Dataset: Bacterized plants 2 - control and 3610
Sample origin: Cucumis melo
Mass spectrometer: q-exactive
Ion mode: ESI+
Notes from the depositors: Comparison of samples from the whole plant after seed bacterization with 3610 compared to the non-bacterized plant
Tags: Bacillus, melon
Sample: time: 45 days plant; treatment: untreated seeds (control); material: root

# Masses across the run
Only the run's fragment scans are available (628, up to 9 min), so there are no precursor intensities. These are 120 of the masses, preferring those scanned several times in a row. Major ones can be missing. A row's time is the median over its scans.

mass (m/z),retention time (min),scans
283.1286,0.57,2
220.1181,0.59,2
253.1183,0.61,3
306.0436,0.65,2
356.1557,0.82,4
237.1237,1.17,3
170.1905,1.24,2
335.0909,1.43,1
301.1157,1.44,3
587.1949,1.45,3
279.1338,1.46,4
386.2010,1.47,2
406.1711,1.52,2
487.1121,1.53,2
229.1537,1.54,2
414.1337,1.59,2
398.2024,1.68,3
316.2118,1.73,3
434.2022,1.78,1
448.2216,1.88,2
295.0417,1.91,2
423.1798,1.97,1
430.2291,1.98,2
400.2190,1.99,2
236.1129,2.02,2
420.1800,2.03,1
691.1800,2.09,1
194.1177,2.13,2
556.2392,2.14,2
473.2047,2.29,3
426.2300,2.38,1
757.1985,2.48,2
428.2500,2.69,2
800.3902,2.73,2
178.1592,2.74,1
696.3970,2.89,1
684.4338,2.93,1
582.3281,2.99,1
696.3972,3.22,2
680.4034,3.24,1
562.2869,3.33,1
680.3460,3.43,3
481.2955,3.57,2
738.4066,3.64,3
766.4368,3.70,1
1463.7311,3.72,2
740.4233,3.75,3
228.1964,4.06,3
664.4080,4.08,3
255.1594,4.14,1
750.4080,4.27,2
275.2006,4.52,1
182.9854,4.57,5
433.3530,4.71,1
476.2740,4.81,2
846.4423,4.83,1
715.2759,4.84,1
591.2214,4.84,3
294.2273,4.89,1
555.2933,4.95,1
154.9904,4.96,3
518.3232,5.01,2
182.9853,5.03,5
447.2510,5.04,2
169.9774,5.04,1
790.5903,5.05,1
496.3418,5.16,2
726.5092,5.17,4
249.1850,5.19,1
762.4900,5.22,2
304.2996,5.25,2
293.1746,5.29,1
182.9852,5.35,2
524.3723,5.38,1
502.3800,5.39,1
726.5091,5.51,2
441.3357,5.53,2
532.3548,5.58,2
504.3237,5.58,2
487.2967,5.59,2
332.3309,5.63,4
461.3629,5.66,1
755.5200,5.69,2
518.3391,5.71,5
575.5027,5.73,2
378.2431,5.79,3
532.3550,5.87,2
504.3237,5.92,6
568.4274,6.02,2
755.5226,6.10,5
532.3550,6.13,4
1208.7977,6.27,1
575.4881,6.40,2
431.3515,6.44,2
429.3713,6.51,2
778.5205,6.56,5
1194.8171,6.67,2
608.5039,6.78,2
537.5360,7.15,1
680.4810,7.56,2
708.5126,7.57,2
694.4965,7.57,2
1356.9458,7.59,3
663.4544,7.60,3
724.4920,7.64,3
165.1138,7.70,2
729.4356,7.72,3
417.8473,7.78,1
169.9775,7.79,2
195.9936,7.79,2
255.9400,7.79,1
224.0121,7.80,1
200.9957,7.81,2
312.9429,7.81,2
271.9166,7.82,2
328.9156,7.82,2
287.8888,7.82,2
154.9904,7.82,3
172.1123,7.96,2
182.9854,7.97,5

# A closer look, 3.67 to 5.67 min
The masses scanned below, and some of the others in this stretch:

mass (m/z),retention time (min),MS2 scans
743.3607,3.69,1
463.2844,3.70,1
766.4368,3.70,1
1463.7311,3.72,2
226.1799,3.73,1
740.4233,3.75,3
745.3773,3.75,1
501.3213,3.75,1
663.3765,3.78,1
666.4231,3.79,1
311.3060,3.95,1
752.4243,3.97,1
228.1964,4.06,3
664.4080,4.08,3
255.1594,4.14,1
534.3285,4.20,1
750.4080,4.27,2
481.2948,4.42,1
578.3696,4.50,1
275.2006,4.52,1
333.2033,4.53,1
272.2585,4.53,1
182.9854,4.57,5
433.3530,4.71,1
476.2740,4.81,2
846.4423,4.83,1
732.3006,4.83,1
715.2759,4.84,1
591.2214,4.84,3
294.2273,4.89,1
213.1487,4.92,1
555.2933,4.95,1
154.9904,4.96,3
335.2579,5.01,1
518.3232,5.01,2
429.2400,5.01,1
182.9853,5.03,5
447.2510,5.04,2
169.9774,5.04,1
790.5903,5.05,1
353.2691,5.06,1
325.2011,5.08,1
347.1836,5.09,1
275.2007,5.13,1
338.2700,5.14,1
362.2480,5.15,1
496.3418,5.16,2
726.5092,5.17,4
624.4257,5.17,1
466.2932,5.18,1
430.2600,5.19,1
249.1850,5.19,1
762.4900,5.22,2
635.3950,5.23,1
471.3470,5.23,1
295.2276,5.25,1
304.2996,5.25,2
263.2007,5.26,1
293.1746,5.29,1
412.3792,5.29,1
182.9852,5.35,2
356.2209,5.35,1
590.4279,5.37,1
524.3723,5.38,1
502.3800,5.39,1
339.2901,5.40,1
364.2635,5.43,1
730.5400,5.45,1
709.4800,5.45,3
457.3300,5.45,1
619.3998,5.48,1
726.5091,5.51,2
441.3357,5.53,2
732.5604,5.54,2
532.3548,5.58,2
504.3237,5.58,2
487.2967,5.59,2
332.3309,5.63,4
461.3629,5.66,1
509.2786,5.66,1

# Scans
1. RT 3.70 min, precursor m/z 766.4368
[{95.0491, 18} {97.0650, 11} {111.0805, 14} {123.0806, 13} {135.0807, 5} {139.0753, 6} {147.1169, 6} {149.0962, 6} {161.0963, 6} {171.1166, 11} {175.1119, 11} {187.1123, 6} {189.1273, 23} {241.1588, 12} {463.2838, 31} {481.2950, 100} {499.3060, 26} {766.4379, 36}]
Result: Fragment formulas: 499.3060 C30H43O6+, 481.2950 C30H41O5+, 189.1273 C13H17O+, 95.0491 C6H7O+. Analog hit: Cucurbitacin B 2-O-beta-D-glucoside | CC(=O)OC(C)(C)C=CC(=O)C(C)(O)C1C(O)CC2(C)C3CC=C4C(CC(OC5OC(CO)C(O)C(O)C5O)C(=O)C4(C)C)C3(C)C(=O)CC12C | [M+NH4]+ | delta +28.0313 | +C2H4. Likely C40H60O13, observed as [M+NH4]+. The formula is firmer than the structure.

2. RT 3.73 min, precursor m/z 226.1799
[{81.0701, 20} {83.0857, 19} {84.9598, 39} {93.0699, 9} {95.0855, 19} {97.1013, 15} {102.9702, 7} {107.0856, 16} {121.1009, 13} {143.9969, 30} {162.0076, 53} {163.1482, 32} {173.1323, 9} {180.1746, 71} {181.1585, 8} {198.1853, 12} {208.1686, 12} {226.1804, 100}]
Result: Neutral losses: H2O to 208.1686, CO to 198.1853, CH3NO to 181.1585, CH2O2 to 180.1746. Fragment formulas: 180.1746 C12H22N+, 163.1482 C12H19+, 83.0857 C6H11+, 81.0701 C6H9+. Best ion formula, uncertain: C13H24NO2+. (p = 0.80)

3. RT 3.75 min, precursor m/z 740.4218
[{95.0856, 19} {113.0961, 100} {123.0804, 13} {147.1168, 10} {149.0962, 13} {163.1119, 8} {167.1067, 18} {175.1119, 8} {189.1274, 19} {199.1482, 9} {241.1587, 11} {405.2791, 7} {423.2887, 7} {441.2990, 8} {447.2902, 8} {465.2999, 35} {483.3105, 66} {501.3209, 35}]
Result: Peaks explained: 501.3209 C30H45O6+, 483.3105 C30H43O5+, 113.0961 C7H13O+, 95.0856 C7H11+. Ion C38H62NO13+, likely [M+NH4]+ of C38H58O13; structure open. (p = 0.99). Class: Steroids and steroid derivatives.
Ranked candidates for C38H58O13 [M+NH4]+:
- Arvenin II, CC(=O)OC(C)(C)CCC(=O)C(C)(O)C1C(O)CC2(C)C3CC=C4C(CC(OC5OC(CO)C(O)C(O)C5O)C(=O)C4(C)C)C3(C)C(=O)CC12C (26%)
- other (74%)

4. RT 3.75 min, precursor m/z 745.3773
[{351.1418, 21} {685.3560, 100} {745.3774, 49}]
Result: Comes out with scan 3, and the two masses fit one molecule, C38H58O13, as [M+NH4]+ there and [M+Na]+ here. Neutral losses: C2H4O2 to 685.3560. [M+Na]+ of C38H58O13; probably Arvenin II, CC(=O)OC(C)(C)CCC(=O)C(C)(O)C1C(O)CC2(C)C3CC=C4C(CC(OC5OC(CO)C(O)C(O)C5O)C(=O)C4(C)C)C3(C)C(=O)CC12C or a near isomer. (p = 0.79). Class: Steroids and steroid derivatives.
Ranked candidates for C38H58O13 [M+Na]+:
- Arvenin II, CC(=O)OC(C)(C)CCC(=O)C(C)(O)C1C(O)CC2(C)C3CC=C4C(CC(OC5OC(CO)C(O)C(O)C5O)C(=O)C4(C)C)C3(C)C(=O)CC12C (45%)
- other (55%)

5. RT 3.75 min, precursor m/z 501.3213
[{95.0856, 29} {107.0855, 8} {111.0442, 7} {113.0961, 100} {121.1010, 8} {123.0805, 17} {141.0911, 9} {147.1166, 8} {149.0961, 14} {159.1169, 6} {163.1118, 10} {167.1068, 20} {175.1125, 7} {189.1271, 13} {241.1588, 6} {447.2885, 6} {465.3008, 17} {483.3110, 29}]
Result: Assigned product ions: 113.0961 C7H13O+, 95.0856 C7H11+. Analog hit: Cucurbitacin IIb | CC(C)(O)CCC(=O)C(C)(O)C1C(O)CC2(C)C3CC=C4C(CC(O)C(O)C4(C)C)C3(C)C(=O)CC12C | [M+H-H2O]+ | delta -2.0157 | -H2. That gives C30H45O6+. The scaffold is a hypothesis.

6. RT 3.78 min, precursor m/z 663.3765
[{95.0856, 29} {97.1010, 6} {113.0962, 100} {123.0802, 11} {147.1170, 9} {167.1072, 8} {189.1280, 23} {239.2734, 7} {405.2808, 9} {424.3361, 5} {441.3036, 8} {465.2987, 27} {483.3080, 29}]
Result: Assigned ions: 483.3080 C30H43O5+, 465.2987 C30H41O4+, 113.0962 C7H13O+, 95.0856 C7H11+. Composition C36H55O11+; not identified further. (p = 1.00) Class: Steroids and steroid derivatives.

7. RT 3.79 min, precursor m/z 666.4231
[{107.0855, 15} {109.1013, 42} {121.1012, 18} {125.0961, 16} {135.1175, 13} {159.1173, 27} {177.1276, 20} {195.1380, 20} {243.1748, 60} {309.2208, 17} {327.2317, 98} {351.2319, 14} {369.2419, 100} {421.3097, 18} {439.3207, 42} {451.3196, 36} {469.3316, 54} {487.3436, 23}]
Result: Fragments: 369.2419 C24H33O3+, 327.2317 C22H31O2+, 243.1748 C17H23O+. Ion C36H60NO10+, likely [M+NH4]+ of C36H56O10; structure open. (p = 0.92)

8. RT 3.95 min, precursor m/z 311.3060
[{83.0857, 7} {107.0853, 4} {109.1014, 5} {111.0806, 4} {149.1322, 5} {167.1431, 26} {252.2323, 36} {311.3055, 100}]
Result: Peaks explained: 252.2323 C16H30NO+, 167.1431 C11H19O+, 83.0857 C6H11+. Composition C19H39N2O+; not identified further. (p = 0.95)

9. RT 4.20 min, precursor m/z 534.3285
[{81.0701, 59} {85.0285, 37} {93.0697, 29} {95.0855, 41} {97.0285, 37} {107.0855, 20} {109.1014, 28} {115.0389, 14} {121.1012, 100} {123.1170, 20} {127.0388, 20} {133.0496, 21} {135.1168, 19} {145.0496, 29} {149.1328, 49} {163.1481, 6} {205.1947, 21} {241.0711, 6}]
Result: Fragments: 149.1328 C11H17+, 121.1012 C9H13+, 95.0855 C7H11+, 81.0701 C6H9+. Ion C26H48NO10+, likely [M+NH4]+ of C26H44O10; structure open. (p = 1.00).
Ranked candidates for C26H44O10 [M+NH4]+:
- CC1CCC(C(C)(C)OC2OC(COC3OCC(O)C(O)C3O)C(O)C(O)C2O)CC2=C1CCC2C (8%)
- C=CC(C)(CCC=C(C)CCC=C(C)C)OC1OC(COC2OCC(O)C(O)C2O)C(O)C(O)C1O (in silico) (4%)
- other (88%)

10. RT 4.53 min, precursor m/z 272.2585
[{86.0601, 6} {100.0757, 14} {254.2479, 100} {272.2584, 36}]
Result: Fragment formulas: 254.2479 C16H32NO+, 100.0757 C5H10NO+, 86.0601 C4H8NO+. Ion C16H34NO2+, likely [M+H]+ of C16H33NO2; structure open. (p = 0.80).
Ranked candidates for C16H33NO2 [M+H]+:
- CCCCCCCCCCCCN1CCOC(O)C1 (in silico) (11%)
- other (89%)

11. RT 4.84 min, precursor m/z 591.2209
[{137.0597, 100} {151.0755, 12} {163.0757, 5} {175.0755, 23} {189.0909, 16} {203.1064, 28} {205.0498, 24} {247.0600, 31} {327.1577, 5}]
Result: Ranked ion formulas (unconfirmed): C26H40O13P+, score 0.17; C31H36NaO10+, score 0.15; C33H35O10+, score 0.14. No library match.

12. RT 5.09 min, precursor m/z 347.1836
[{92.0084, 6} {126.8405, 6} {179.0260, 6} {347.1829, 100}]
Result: Best ion formula, uncertain: C18H28NaO5+. This ion alone may not settle the call.

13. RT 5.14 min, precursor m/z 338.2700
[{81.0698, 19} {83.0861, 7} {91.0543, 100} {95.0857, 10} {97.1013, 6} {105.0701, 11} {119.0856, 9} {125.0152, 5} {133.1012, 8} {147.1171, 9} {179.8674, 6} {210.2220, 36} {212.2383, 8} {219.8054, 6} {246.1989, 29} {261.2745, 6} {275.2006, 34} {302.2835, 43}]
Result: Composition C20H36NO3+; not identified further. (p = 0.99)

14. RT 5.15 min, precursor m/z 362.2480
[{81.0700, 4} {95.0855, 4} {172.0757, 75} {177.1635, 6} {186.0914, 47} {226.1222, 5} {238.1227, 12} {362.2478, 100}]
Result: Composition C25H32NO+; not identified further. (p = 0.99) Class: Prenol lipids.

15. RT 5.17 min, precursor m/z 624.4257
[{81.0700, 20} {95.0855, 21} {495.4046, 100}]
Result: Peaks explained: 495.4046 C30H55O5+, 95.0855 C7H11+. Best ion formula, uncertain: C31H63NO9P+. (p = 0.54)

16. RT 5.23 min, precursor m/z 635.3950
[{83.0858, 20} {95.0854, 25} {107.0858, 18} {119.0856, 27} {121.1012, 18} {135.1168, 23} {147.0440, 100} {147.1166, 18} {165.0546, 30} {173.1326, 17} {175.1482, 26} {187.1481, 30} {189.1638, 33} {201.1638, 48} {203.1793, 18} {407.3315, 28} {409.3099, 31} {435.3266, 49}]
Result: Fragment formulas: 435.3266 C30H43O2+, 147.0440 C9H7O2+. Ion C39H55O7+, likely [M+H]+ of C39H54O7; structure open. (p = 0.99)

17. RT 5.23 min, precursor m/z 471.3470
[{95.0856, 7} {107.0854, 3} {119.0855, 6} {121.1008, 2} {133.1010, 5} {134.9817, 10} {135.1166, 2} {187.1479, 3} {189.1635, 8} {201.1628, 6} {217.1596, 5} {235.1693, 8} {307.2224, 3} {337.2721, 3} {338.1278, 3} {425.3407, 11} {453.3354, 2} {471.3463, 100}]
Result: Neutral losses: H2O to 453.3354, CH2O2 to 425.3407. Peaks explained: 425.3407 C29H45O2+, 189.1635 C14H21+. [M+H]+ of C30H46O4, probably enoxolone, CC1(C(=O)O)CCC2(C)CCC3(C)C(=CC(=O)C4C5(C)CCC(O)C(C)(C)C5CCC43C)C2C1. (p = 0.83). Class: Prenol lipids.
Ranked candidates for C30H46O4 [M+H]+:
- enoxolone, CC1(C(=O)O)CCC2(C)CCC3(C)C(=CC(=O)C4C5(C)CCC(O)C(C)(C)C5CCC43C)C2C1 (83%)
- other (17%)

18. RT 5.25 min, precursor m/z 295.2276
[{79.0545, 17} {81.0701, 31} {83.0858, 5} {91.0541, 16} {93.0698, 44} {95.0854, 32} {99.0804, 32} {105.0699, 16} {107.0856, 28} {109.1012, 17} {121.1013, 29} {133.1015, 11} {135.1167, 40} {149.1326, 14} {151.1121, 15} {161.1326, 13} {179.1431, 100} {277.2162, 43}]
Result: Ion C18H31O3+, likely [M+H]+ of C18H30O3; structure open. (p = 0.93)

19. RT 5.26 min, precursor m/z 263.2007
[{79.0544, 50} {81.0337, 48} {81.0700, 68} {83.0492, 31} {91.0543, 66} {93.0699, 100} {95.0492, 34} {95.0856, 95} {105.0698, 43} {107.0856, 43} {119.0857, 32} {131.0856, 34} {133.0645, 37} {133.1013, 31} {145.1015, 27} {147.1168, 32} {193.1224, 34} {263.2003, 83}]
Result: Fragments: 95.0856 C7H11+, 93.0699 C7H9+, 91.0543 C7H7+, 81.0700 C6H9+, 81.0337 C5H5O+, 79.0544 C6H7+. Composition C17H27O2+; not identified further. (p = 1.00)

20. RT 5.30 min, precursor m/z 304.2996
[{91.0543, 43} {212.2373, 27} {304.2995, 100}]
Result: Peaks explained: 212.2373 C14H30N+, 91.0543 C7H7+. Benzododecinium, CCCCCCCCCCCC[N+](C)(C)Cc1ccccc1 or a close isomer (C21H38N, [M]+). (p = 0.97)

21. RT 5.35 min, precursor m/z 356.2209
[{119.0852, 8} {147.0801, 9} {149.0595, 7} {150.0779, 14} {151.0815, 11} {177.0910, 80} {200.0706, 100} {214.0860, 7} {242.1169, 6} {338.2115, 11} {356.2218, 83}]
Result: Fragments: 338.2115 C22H28NO2+, 200.0706 C12H10NO2+, 177.0910 C11H13O2+, 147.0801 C10H11O+. Composition C22H30NO3+; not identified further. (p = 1.00) Class: Pyridines and derivatives.

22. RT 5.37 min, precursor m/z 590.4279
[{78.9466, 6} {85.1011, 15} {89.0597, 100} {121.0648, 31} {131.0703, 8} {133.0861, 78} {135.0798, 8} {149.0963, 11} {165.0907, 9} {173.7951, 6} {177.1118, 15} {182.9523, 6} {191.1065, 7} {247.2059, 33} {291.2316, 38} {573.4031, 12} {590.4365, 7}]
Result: Fragment formulas: 291.2316 C19H31O2+, 247.2059 C17H27O+, 121.0648 C8H9O+. [M+NH4]+ of C31H56O9; a weak lead is CCCCCCCCCc1ccc(OCCOCCOCCOCCOCCOCCOCCOCCO)cc1 or something close to it. (p = 0.52). Class: Phenol ethers.
Ranked candidates for C31H56O9 [M+NH4]+:
- CCCCCCCCCc1ccc(OCCOCCOCCOCCOCCOCCOCCOCCO)cc1 (30%)
- CCCCCCC(C)(C)c1ccc(OCCOCCOCCOCCOCCOCCOCCOCCO)cc1 (20%)
- other (50%)

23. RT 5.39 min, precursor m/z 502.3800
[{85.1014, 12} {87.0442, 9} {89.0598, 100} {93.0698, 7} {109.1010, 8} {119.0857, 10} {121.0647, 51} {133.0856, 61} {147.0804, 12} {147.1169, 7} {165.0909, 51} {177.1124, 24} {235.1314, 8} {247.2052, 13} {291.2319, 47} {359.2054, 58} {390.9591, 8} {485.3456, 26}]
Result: By mass alone: 119.0857 C9H11+, 109.1010 C8H13+, 89.0598 C4H9O2+, 87.0442 C4H7O2+, 85.1014 C6H13+. Possible markers: 89.0598 (polyethylene glycol unit). No formula scored well. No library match.

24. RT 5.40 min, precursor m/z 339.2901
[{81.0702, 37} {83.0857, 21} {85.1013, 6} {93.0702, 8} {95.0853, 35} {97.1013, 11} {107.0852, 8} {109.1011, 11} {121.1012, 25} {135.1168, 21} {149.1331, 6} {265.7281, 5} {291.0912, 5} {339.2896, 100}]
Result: Fragment formulas: 135.1168 C10H15+, 121.1012 C9H13+, 95.0853 C7H11+, 81.0702 C6H9+. Ion C21H39O3+, likely [M+H-H2O]+ of C21H40O4; structure open. (p = 0.86) Class: Glycerolipids.

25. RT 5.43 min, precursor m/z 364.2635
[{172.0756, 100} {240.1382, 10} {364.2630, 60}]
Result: Ion C25H34NO+, likely [M+H]+ of C25H33NO; structure open. (p = 0.86). Class: Prenol lipids.
Ranked candidates for C25H33NO [M+H]+:
- CC(C)=CCCC(C)=CCCC(C)=CCc1c(C)[nH]c2ccccc2c1=O (46%)
- other (54%)

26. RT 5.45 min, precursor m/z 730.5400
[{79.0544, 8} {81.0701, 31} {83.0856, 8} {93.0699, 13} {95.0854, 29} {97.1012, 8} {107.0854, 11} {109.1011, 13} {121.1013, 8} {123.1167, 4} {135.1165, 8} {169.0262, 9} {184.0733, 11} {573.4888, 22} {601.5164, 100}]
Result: Assigned product ions: 601.5164 C39H69O4+, 95.0854 C7H11+, 81.0701 C6H9+. Best ion formula, uncertain: C40H77NO8P+. (p = 0.55)

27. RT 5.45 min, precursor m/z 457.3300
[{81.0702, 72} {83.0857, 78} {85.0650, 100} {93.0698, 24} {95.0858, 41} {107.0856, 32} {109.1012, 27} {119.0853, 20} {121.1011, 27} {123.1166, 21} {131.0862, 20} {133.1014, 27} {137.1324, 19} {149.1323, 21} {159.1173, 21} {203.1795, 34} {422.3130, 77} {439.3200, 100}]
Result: Neutral losses: H2O to 439.3200. By mass alone: 107.0856 C8H11+, 95.0858 C7H11+, 85.0650 C5H9O+, 83.0857 C6H11+, 81.0702 C6H9+. Ranked ion formulas (unconfirmed): C29H45O4+, score 0.74; C27H46NaO4+, score 0.10. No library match.

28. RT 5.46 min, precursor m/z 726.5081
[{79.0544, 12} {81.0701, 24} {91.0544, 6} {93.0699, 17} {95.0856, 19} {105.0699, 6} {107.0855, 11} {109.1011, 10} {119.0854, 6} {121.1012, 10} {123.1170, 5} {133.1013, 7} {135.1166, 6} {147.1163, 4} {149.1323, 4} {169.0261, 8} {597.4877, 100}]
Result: Fragment formulas: 95.0856 C7H11+, 93.0699 C7H9+, 81.0701 C6H9+. [M+NH4]+ of C40H69O8P; a weak lead is CCC=CCC=CCC=CCCCCCCCC(=O)OC(COC(=O)CCCCCCCC=CCC=CCCCCC)COP(=O)(O)OC or something close to it. (p = 0.66) Class: Glycerophospholipids.

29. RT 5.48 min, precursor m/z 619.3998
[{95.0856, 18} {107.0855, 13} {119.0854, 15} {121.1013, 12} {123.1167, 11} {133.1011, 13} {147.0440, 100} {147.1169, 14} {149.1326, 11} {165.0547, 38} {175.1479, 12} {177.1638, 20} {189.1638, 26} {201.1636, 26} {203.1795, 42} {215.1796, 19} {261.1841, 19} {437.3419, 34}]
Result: Fragment formulas: 203.1795 C15H23+, 165.0547 C9H9O3+, 147.0440 C9H7O2+. [M+H]+ of C39H54O6; a weak lead is 3-O-cis-Coumaroylmaslinic acid, CC1(C)CCC2(C(=O)O)CCC3(C)C(=CCC4C5(C)CC(O)C(OC(=O)C=Cc6ccc(O)cc6)C(C)(C)C5CCC43C)C2C1 or something close to it. (p = 0.52). Class: Prenol lipids.
Ranked candidates for C39H54O6 [M+H]+:
- 3-O-cis-Coumaroylmaslinic acid, CC1(C)CCC2(C(=O)O)CCC3(C)C(=CCC4C5(C)CC(O)C(OC(=O)C=Cc6ccc(O)cc6)C(C)(C)C5CCC43C)C2C1 (17%)
- CC1CCC2(C(=O)O)CCC3(C)C(=CCC4C5(C)CC(O)C(OC(=O)C=Cc6ccc(O)cc6)C(C)(C)C5CCC43C)C2C1C (9%)
- other (74%)

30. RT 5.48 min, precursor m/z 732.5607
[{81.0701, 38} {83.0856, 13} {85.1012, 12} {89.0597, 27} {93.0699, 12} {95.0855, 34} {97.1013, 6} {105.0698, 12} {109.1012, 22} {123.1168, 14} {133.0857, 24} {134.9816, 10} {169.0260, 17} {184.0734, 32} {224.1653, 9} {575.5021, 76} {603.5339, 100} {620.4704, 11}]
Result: Ranked ion formulas (unconfirmed): C40H78NO10+, score 0.58. Top candidate: [M+H]+ of C40H77NO10. Under C40H78NO10+: assigned product ions: 603.5339 C39H71O4+, 575.5021 C37H67O4+. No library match.

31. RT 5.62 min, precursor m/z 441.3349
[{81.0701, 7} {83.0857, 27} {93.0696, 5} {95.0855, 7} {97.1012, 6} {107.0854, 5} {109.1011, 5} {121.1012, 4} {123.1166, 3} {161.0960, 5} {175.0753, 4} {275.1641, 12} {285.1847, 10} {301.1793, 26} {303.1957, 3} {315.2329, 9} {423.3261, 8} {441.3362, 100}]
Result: Best ion formula, uncertain: C29H45O3+. A better scan would help confirm this. (p = 0.72)

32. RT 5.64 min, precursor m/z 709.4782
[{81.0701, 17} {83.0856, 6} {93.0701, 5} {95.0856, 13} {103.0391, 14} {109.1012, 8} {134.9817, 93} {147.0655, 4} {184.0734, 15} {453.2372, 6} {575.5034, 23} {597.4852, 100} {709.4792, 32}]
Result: Assigned ions: 134.9817 CH5NaO4P+, 103.0391 C4H7O3+, 81.0701 C6H9+. Ion C38H71NaO8P+, likely [M+Na]+ of C38H71O8P; structure open. (p = 0.98) Class: Glycerophospholipids.

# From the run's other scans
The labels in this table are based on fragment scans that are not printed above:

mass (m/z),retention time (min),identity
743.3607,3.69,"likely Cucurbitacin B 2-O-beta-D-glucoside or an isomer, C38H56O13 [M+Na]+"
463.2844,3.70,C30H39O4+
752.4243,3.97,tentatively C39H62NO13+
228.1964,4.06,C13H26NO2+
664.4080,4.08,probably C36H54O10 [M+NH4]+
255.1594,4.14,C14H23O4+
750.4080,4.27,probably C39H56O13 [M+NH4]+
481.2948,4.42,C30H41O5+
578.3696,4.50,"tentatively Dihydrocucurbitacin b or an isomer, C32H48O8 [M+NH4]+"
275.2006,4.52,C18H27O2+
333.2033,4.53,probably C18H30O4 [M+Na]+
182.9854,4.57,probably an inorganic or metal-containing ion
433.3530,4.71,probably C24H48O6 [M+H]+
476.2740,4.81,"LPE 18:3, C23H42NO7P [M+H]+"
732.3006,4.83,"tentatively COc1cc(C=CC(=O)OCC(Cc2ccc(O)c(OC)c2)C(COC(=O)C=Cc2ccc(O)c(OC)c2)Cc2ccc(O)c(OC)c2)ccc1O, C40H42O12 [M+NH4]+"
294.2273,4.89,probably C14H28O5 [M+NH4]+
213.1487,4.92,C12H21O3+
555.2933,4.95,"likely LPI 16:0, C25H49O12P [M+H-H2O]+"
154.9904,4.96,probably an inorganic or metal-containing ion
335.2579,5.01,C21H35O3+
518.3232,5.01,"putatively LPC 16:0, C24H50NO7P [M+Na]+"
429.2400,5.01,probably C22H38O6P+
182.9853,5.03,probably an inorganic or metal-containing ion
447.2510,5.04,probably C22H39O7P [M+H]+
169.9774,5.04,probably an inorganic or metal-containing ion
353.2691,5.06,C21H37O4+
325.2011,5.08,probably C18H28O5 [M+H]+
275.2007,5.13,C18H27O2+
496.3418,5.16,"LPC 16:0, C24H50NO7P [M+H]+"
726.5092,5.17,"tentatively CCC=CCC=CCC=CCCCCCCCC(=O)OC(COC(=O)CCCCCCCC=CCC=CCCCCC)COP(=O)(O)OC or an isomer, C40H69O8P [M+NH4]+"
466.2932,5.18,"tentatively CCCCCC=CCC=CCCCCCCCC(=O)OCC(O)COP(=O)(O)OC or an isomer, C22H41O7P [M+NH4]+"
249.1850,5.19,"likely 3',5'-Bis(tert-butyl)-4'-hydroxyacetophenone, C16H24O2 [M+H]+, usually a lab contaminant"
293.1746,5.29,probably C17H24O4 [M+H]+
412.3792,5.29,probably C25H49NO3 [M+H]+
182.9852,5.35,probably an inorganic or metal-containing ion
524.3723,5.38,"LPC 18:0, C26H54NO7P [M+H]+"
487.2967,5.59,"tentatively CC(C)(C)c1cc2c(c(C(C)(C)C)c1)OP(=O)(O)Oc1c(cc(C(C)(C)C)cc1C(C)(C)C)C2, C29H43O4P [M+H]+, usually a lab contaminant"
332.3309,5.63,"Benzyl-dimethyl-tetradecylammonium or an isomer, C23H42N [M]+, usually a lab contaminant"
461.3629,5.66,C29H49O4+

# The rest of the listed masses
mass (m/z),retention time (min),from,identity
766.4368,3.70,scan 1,probably C40H60O13 [M+NH4]+
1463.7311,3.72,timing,probably [2M+Na]+ of the molecule that gives 743.3607 (likely Cucurbitacin B 2-O-beta-D-glucoside or an isomer)
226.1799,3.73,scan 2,tentatively C13H24NO2+
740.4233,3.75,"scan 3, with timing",probably [M+NH4]+ of the molecule that gives 745.3773 (likely Arvenin II or an isomer)
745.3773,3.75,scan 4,"likely Arvenin II or an isomer, C38H58O13 [M+Na]+"
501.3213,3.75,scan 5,C30H45O6+
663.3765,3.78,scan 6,C36H55O11+
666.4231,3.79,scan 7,probably C36H56O10 [M+NH4]+
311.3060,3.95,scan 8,C19H39N2O+
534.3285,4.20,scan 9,probably C26H44O10 [M+NH4]+
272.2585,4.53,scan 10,probably C16H33NO2 [M+H]+
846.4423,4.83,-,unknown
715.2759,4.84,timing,probably [M+H]+ of the molecule that gives 732.3006 (C40H42O12)
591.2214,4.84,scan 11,unknown
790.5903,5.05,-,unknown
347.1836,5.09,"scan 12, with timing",probably [M+Na]+ of the molecule that gives 325.2011 (C18H28O5)
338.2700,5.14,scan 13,C20H36NO3+
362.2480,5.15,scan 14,C25H32NO+
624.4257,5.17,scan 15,tentatively C31H63NO9P+
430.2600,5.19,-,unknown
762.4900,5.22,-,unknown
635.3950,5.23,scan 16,probably C39H54O7 [M+H]+
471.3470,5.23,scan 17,"likely enoxolone, C30H46O4 [M+H]+"
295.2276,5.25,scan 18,probably C18H30O3 [M+H]+
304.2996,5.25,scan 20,"Benzododecinium or an isomer, C21H38N [M]+, usually a lab contaminant"
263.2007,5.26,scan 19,C17H27O2+
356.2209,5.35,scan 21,C22H30NO3+
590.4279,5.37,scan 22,"tentatively CCCCCCCCCc1ccc(OCCOCCOCCOCCOCCOCCOCCOCCO)cc1 or an isomer, C31H56O9 [M+NH4]+, usually a lab contaminant"
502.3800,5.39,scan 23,unknown
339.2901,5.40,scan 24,probably C21H40O4 [M+H-H2O]+
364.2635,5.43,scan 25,probably C25H33NO [M+H]+
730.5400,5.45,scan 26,tentatively C40H77NO8P+
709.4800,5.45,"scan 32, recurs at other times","probably C38H71O8P [M+Na]+ (perhaps background, or a peak's tail)"
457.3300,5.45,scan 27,unknown
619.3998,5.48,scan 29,"tentatively 3-O-cis-Coumaroylmaslinic acid or an isomer, C39H54O6 [M+H]+"
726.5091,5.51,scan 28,"tentatively CCC=CCC=CCC=CCCCCCCCC(=O)OC(COC(=O)CCCCCCCC=CCC=CCCCCC)COP(=O)(O)OC or an isomer, C40H69O8P [M+NH4]+"
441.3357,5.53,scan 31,tentatively C29H45O3+
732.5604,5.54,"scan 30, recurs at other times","unknown (perhaps background, or a peak's tail)"
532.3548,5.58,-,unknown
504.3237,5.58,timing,"probably [M+NH4]+ of the molecule that gives 487.2967 (C29H43O4P), usually a lab contaminant"
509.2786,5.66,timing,"probably [M+Na]+ of the molecule that gives 487.2967 (C29H43O4P), usually a lab contaminant"

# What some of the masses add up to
- At 3.69 min, 2 masses probably come from one molecule, likely Cucurbitacin B 2-O-beta-D-glucoside or an isomer (C38H56O13): 743.3607 [M+Na]+ and 1463.7311 [2M+Na]+.
- At 3.75 min, 2 masses probably come from one molecule, likely Arvenin II or an isomer (C38H58O13): 745.3773 [M+Na]+ and 740.4233 [M+NH4]+.
- At 4.83 min, 2 masses probably come from one molecule, tentatively COc1cc(C=CC(=O)OCC(Cc2ccc(O)c(OC)c2)C(COC(=O)C=Cc2ccc(O)c(OC)c2)Cc2ccc(O)c(OC)c2)ccc1O (C40H42O12): 732.3006 [M+NH4]+ and 715.2759 [M+H]+.
- At 5.08 min, 2 masses probably come from one molecule, C18H28O5: 325.2011 [M+H]+ and 347.1836 [M+Na]+.
- At 5.59 min, 3 masses probably come from one molecule, tentatively CC(C)(C)c1cc2c(c(C(C)(C)C)c1)OP(=O)(O)Oc1c(cc(C(C)(C)C)cc1C(C)(C)C)C2 (C29H43O4P), usually a lab contaminant: 487.2967 [M+H]+, 509.2786 [M+Na]+ and 504.3237 [M+NH4]+.